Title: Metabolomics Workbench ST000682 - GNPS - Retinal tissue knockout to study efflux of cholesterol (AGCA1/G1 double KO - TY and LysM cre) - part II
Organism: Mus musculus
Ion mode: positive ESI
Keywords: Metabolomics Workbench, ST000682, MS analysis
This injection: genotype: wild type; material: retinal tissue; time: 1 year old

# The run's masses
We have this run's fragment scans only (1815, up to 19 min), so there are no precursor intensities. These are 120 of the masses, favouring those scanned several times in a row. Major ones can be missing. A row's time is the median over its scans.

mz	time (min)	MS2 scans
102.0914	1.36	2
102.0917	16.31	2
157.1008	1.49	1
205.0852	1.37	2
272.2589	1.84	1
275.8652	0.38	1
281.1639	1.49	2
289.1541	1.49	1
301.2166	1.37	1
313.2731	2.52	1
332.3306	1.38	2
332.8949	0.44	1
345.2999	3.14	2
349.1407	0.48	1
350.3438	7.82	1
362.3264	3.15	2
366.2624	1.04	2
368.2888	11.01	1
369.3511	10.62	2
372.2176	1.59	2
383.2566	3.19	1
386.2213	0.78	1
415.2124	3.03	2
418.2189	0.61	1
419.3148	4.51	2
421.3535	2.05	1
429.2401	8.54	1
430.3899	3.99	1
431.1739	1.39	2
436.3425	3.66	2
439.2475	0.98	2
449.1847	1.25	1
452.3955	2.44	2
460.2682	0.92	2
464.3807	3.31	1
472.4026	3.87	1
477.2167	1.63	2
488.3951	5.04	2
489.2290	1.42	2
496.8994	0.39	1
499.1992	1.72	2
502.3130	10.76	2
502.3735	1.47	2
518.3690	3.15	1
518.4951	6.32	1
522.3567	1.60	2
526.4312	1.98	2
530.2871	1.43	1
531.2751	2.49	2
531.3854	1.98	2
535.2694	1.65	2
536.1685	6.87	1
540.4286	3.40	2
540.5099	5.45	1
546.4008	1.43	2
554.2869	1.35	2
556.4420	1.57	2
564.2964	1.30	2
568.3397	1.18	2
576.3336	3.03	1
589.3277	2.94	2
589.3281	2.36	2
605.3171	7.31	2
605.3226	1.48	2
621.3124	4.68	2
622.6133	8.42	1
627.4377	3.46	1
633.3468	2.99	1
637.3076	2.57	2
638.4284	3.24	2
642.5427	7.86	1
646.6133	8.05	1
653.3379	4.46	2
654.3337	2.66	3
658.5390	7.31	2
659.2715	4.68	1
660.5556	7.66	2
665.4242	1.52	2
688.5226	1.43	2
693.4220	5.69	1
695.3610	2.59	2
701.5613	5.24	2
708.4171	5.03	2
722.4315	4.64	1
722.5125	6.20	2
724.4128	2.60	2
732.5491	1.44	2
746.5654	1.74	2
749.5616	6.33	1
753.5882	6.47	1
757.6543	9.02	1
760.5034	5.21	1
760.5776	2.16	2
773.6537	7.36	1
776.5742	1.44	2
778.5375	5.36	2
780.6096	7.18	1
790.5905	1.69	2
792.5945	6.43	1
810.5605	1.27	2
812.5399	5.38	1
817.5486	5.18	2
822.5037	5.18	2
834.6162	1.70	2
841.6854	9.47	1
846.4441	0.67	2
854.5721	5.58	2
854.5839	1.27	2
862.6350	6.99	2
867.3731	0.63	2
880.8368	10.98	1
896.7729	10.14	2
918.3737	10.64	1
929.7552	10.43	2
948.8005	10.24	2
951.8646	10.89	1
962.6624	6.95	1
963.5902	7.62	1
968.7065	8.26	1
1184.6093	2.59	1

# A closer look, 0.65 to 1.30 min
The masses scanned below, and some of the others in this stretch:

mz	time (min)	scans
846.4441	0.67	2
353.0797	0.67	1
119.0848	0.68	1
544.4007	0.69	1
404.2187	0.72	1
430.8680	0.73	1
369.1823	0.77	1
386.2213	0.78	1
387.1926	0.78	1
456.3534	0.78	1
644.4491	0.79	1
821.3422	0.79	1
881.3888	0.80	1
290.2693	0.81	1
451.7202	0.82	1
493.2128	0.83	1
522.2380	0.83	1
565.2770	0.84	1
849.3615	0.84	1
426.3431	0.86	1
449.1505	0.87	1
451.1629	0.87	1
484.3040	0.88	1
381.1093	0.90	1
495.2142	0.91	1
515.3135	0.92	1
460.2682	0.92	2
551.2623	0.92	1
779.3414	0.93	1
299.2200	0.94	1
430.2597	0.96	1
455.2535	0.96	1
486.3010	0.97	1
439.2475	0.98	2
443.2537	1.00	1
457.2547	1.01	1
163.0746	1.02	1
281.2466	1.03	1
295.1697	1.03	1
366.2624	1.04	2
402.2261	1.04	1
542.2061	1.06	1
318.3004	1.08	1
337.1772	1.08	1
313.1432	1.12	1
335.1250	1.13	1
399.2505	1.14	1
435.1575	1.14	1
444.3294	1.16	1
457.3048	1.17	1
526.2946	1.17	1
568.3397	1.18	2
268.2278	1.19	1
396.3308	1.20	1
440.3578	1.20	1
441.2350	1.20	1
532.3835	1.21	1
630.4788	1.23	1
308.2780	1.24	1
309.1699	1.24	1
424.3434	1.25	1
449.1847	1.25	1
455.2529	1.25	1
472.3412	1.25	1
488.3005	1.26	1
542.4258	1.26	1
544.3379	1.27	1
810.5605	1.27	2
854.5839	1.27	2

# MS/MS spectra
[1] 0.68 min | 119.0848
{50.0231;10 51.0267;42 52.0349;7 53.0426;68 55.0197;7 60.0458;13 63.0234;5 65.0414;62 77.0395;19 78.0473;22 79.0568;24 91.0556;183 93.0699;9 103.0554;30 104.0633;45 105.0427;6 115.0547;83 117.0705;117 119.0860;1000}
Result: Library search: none. No formula scored well. Small ions: 117.0705 C9H9+, 103.0554 C8H7+, 77.0395 C6H5+.

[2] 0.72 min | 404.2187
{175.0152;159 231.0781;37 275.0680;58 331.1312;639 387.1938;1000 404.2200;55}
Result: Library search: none. Tentative formulas, best first: C21H30N3O5+ 0.81; C19H35NO6P+ 0.09. Assuming C21H30N3O5+: assigned ions: 387.1938 C21H27N2O5+, 331.1312 C17H19N2O5+, 275.0680 C13H11N2O5+. Losses from the precursor: NH3 to 387.1938.

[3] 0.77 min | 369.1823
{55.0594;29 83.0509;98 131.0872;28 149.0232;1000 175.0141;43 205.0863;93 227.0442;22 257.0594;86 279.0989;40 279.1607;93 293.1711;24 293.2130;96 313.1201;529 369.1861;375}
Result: Likely formula C21H24N2O4 ([M+H]+, ion C21H25N2O4+).
Peak assignments: m/z 149.0232 C8H5O3+; m/z 205.0863 C12H13O3+; m/z 313.1201 C17H17N2O4+

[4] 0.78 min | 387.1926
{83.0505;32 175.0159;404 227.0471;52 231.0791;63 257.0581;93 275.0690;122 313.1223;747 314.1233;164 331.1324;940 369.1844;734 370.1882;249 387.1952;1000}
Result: Tentative composition C21H27N2O5+. This ion alone may not settle the call. Some main peaks are unassigned, so the spectrum may be mixed.

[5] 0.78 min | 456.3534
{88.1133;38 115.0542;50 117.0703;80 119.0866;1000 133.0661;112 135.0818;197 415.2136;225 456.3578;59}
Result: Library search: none. Tentative formulas, best first: C26H50NO3S+ 0.58. Top candidate: [M+H]+ of C26H49NO3S. Assuming C26H50NO3S+: peaks explained: 135.0818 C9H11O+, 133.0661 C9H9O+, 119.0866 C9H11+, 117.0703 C9H9+, 115.0542 C9H7+.

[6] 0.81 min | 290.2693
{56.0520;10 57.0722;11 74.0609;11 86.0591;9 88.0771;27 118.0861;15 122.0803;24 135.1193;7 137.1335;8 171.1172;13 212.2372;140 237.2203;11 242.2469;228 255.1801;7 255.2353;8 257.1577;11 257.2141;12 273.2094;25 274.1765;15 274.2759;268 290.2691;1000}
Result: Composition C16H36NO3+; not identified further.
Candidates for C16H36NO3 [M]+, with the chance of each: dodecyl-hydroxy-bis(2-hydroxyethyl)azanium, CCCCCCCCCCCC[N+](O)(CCO)CCO 20%; none of these 80%
Peak assignments: m/z 74.0609 C3H8NO+; m/z 118.0861 C5H12NO2+; m/z 122.0803 C4H12NO3+; m/z 212.2372 C14H30N+; m/z 237.2203 C16H29O+; m/z 242.2469 C15H32NO+; m/z 290.2691 precursor

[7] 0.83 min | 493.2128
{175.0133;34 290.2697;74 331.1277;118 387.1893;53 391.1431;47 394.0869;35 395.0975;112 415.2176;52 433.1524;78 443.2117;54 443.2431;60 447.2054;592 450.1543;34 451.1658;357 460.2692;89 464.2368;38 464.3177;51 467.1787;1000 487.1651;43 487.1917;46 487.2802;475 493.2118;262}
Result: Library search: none. No formula scored well. Losses from the precursor: C3H6 to 451.1658, CH2O2 to 447.2054.

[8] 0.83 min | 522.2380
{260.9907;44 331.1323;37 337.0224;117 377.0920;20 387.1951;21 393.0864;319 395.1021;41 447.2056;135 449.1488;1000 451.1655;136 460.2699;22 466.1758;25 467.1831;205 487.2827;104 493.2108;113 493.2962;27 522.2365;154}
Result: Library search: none. Tentative formulas, best first: C23H40NO10S+ 0.33. Losses from the precursor: C2H5NO2 to 447.2056.

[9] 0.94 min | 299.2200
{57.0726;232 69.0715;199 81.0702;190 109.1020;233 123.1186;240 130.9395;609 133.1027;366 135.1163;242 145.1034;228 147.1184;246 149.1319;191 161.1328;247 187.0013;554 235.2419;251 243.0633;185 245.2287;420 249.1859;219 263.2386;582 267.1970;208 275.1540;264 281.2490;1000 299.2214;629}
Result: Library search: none. No formula scored well. Small ions: 81.0702 C6H9+.

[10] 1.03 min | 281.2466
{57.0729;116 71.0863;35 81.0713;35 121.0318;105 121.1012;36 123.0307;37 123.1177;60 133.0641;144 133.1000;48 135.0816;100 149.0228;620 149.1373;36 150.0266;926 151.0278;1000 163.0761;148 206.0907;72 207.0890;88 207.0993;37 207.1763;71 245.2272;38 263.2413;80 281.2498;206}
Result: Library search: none. No formula scored well. Small ions: 123.1177 C9H15+.

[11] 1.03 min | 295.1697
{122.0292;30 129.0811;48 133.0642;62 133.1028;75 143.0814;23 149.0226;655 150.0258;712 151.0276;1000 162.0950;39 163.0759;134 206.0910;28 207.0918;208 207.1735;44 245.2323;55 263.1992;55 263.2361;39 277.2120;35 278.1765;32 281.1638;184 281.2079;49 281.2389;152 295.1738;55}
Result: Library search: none. Tentative formulas, best first: C12H27N2O4S+ 0.21.

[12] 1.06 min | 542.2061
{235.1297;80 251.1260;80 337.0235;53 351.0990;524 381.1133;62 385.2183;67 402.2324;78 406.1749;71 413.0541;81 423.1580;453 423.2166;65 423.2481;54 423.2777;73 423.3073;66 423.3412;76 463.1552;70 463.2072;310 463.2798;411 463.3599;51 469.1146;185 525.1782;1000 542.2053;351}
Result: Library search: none. Tentative formulas, best first: C28H33ClN3O6+ 0.13. Losses from the precursor: NH3 to 525.1782.

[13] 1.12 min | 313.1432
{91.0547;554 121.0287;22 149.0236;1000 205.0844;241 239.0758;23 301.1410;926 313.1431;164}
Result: Likely Benzyl butyl phthalate, CCCCOC(=O)c1ccccc1C(=O)OCc1ccccc1 or a close isomer (C19H20O4, [M+H]+).
Candidates for C19H20O4 [M+H]+, with the chance of each: Benzyl butyl phthalate, CCCCOC(=O)c1ccccc1C(=O)OCc1ccccc1 21%; none of these 79%
Peak assignments: m/z 91.0547 C7H7+; m/z 149.0236 C8H5O3+; m/z 313.1431 precursor

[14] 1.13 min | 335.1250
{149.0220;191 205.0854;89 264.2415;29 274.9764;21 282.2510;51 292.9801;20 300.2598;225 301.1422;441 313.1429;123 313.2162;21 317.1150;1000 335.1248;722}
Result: Tentative composition C16H24KO5+. This ion alone may not settle the call.
Peak assignments: m/z 205.0854 C12H13O3+; m/z 317.1150 C16H22KO4+; m/z 335.1248 precursor

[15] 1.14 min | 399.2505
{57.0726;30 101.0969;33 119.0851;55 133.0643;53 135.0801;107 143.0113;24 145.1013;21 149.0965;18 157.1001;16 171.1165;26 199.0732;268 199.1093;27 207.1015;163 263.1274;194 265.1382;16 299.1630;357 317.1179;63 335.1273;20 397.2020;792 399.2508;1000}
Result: Tentative composition C18H40O7P+. The call may need more than this one scan.

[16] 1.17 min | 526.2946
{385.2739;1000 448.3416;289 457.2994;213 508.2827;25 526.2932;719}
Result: [M+H]+ of LPE 22:6, C27H44NO7P (rule-based lipid annotation).
Peak assignments: m/z 385.2739 C25H37O3+; m/z 526.2932 precursor

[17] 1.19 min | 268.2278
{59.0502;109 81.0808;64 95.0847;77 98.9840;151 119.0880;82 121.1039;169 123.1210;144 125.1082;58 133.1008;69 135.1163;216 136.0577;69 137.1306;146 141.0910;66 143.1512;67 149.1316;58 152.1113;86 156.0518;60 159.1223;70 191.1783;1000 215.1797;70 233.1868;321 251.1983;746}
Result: Tentative composition C16H30NO2+. The call may need more than this one scan.

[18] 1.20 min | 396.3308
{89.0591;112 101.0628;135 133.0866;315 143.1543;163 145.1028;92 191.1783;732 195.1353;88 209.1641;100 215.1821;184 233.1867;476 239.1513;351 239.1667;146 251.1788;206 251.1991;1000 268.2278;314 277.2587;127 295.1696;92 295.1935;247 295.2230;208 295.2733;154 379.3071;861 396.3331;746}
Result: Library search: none. No formula scored well. Small ions: 143.1543 C8H19N2+, 89.0591 C4H9O2+.

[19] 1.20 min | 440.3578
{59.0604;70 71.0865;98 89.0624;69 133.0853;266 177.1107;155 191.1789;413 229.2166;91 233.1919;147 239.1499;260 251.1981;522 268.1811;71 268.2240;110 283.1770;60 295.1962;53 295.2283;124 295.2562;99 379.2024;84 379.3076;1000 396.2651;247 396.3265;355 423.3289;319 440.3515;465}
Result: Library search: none. No formula scored well. Losses from the precursor: NH3 to 423.3289. Small ions: 71.0865 C5H11+, 59.0604 C2H7N2+.

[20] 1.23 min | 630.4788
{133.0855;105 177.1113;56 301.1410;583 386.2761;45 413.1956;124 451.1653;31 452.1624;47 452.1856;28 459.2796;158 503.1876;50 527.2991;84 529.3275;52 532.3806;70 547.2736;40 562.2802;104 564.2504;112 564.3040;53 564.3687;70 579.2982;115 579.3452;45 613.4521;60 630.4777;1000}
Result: Tentative composition C31H68NO11+. The call may need more than this one scan.

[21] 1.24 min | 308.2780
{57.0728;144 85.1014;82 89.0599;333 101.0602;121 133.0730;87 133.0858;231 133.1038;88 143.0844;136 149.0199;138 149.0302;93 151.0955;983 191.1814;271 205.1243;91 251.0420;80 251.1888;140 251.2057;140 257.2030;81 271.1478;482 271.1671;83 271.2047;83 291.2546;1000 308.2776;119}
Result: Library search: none. No formula scored well. Small ions: 89.0599 C4H9O2+, 85.1014 C6H13+.

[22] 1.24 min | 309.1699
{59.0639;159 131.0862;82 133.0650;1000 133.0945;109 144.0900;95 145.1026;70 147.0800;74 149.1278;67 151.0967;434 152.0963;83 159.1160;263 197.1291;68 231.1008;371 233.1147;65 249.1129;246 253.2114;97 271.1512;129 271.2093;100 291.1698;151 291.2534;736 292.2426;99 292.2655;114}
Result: Likely formula C17H24O5 ([M+H]+, ion C17H25O5+). A better scan would help confirm this.
Peak assignments: m/z 131.0862 C10H11+; m/z 133.0650 C9H9O+; m/z 145.1026 C11H13+; m/z 147.0800 C10H11O+; m/z 151.0967 C6H15O4+; m/z 159.1160 C12H15+; m/z 231.1008 C14H15O3+; m/z 249.1129 C14H17O4+

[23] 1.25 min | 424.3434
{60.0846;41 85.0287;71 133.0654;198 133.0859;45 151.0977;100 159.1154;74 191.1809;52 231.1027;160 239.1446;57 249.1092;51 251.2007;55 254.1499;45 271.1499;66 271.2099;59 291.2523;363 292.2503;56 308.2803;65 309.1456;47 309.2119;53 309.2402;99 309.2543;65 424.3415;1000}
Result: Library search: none. Tentative formulas, best first: C25H46NO4+ 0.66. Assuming C25H46NO4+: fragment formulas: 292.2503 C15H34NO4+, 291.2523 C16H35O4+, 251.2007 C16H27O2+, 191.1809 C14H23+, 151.0977 C6H15O4+, 133.0654 C9H9O+, 85.0287 C4H5O2+.

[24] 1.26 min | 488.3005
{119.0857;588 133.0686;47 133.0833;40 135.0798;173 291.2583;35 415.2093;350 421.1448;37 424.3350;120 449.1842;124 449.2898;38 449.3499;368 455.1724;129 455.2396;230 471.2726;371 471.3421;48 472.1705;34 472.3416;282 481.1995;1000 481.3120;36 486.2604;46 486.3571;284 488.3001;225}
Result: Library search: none. No formula scored well. Losses from the precursor: NH3 to 471.2726. Small ions: 119.0857 C9H11+.

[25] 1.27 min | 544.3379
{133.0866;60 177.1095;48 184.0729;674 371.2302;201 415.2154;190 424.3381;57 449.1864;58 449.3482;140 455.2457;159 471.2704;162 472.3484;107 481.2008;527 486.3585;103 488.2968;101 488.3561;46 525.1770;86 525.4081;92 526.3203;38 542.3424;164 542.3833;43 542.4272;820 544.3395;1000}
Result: Composition C28H51NO7P+; not identified further. A better scan would help confirm this.

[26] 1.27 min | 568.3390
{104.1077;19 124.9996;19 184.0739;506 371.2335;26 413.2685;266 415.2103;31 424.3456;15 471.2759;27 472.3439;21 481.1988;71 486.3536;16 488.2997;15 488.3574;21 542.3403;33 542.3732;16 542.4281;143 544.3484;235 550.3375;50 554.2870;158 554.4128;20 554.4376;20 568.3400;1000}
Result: Fragments are those of a lysophosphatidylcholine. Mass fits LPC 22:6, C30H50NO7P, as [M+H]+.
Peak assignments: m/z 184.0739 C5H15NO4P+; m/z 371.2335 C20H36O4P+; m/z 472.3439 C29H46NO4+; m/z 568.3400 precursor

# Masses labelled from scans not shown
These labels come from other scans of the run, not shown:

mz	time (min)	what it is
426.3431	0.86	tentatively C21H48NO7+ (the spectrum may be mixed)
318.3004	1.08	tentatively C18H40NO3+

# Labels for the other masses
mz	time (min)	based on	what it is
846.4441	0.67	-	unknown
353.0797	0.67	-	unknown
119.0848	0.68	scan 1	unknown
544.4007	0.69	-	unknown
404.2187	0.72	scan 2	unknown
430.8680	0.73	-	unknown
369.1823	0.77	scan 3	probably C21H24N2O4 [M+H]+
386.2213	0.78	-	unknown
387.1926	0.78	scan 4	tentatively C21H27N2O5+ (the spectrum may be mixed)
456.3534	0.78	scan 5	unknown
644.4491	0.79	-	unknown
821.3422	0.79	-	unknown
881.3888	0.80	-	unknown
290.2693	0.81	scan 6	C16H36NO3+
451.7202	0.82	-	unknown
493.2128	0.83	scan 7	unknown
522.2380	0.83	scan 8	unknown
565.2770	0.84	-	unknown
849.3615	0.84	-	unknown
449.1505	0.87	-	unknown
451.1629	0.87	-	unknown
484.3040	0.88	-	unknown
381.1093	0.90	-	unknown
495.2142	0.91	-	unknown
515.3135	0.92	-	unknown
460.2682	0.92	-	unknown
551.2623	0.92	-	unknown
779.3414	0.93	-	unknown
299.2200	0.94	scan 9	unknown
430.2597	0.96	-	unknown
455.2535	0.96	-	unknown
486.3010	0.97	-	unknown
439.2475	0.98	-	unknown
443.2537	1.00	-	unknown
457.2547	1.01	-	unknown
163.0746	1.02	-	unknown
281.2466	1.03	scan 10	unknown
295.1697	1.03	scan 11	unknown
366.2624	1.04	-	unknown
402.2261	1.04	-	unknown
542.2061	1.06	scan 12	unknown
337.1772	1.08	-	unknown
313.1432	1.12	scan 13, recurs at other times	likely Benzyl butyl phthalate or an isomer, C19H20O4 [M+H]+, usually a lab contaminant (perhaps background, or a peak's tail)
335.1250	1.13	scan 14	tentatively C16H24KO5+
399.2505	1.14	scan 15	tentatively C18H40O7P+
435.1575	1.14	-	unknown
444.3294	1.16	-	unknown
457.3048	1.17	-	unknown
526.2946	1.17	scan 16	LPE 22:6, C27H44NO7P [M+H]+
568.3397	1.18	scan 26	LPC 22:6, C30H50NO7P [M+H]+
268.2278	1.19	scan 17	tentatively C16H30NO2+
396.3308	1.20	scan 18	unknown
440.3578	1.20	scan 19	unknown
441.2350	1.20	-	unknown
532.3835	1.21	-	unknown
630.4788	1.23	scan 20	tentatively C31H68NO11+, in a PEG-type series, so probably a contaminant
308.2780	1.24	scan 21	unknown
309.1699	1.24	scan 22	probably C17H24O5 [M+H]+
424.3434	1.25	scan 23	unknown
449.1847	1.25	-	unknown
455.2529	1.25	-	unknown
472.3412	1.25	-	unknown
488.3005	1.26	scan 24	unknown
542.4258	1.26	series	likely an ethoxylated polymer, in a series 44.026 Da apart in neutral mass
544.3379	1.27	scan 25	probably C28H51NO7P+
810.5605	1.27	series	likely an ethoxylated polymer, in a series 44.026 Da apart in neutral mass
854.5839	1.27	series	likely an ethoxylated polymer, in a series 44.026 Da apart in neutral mass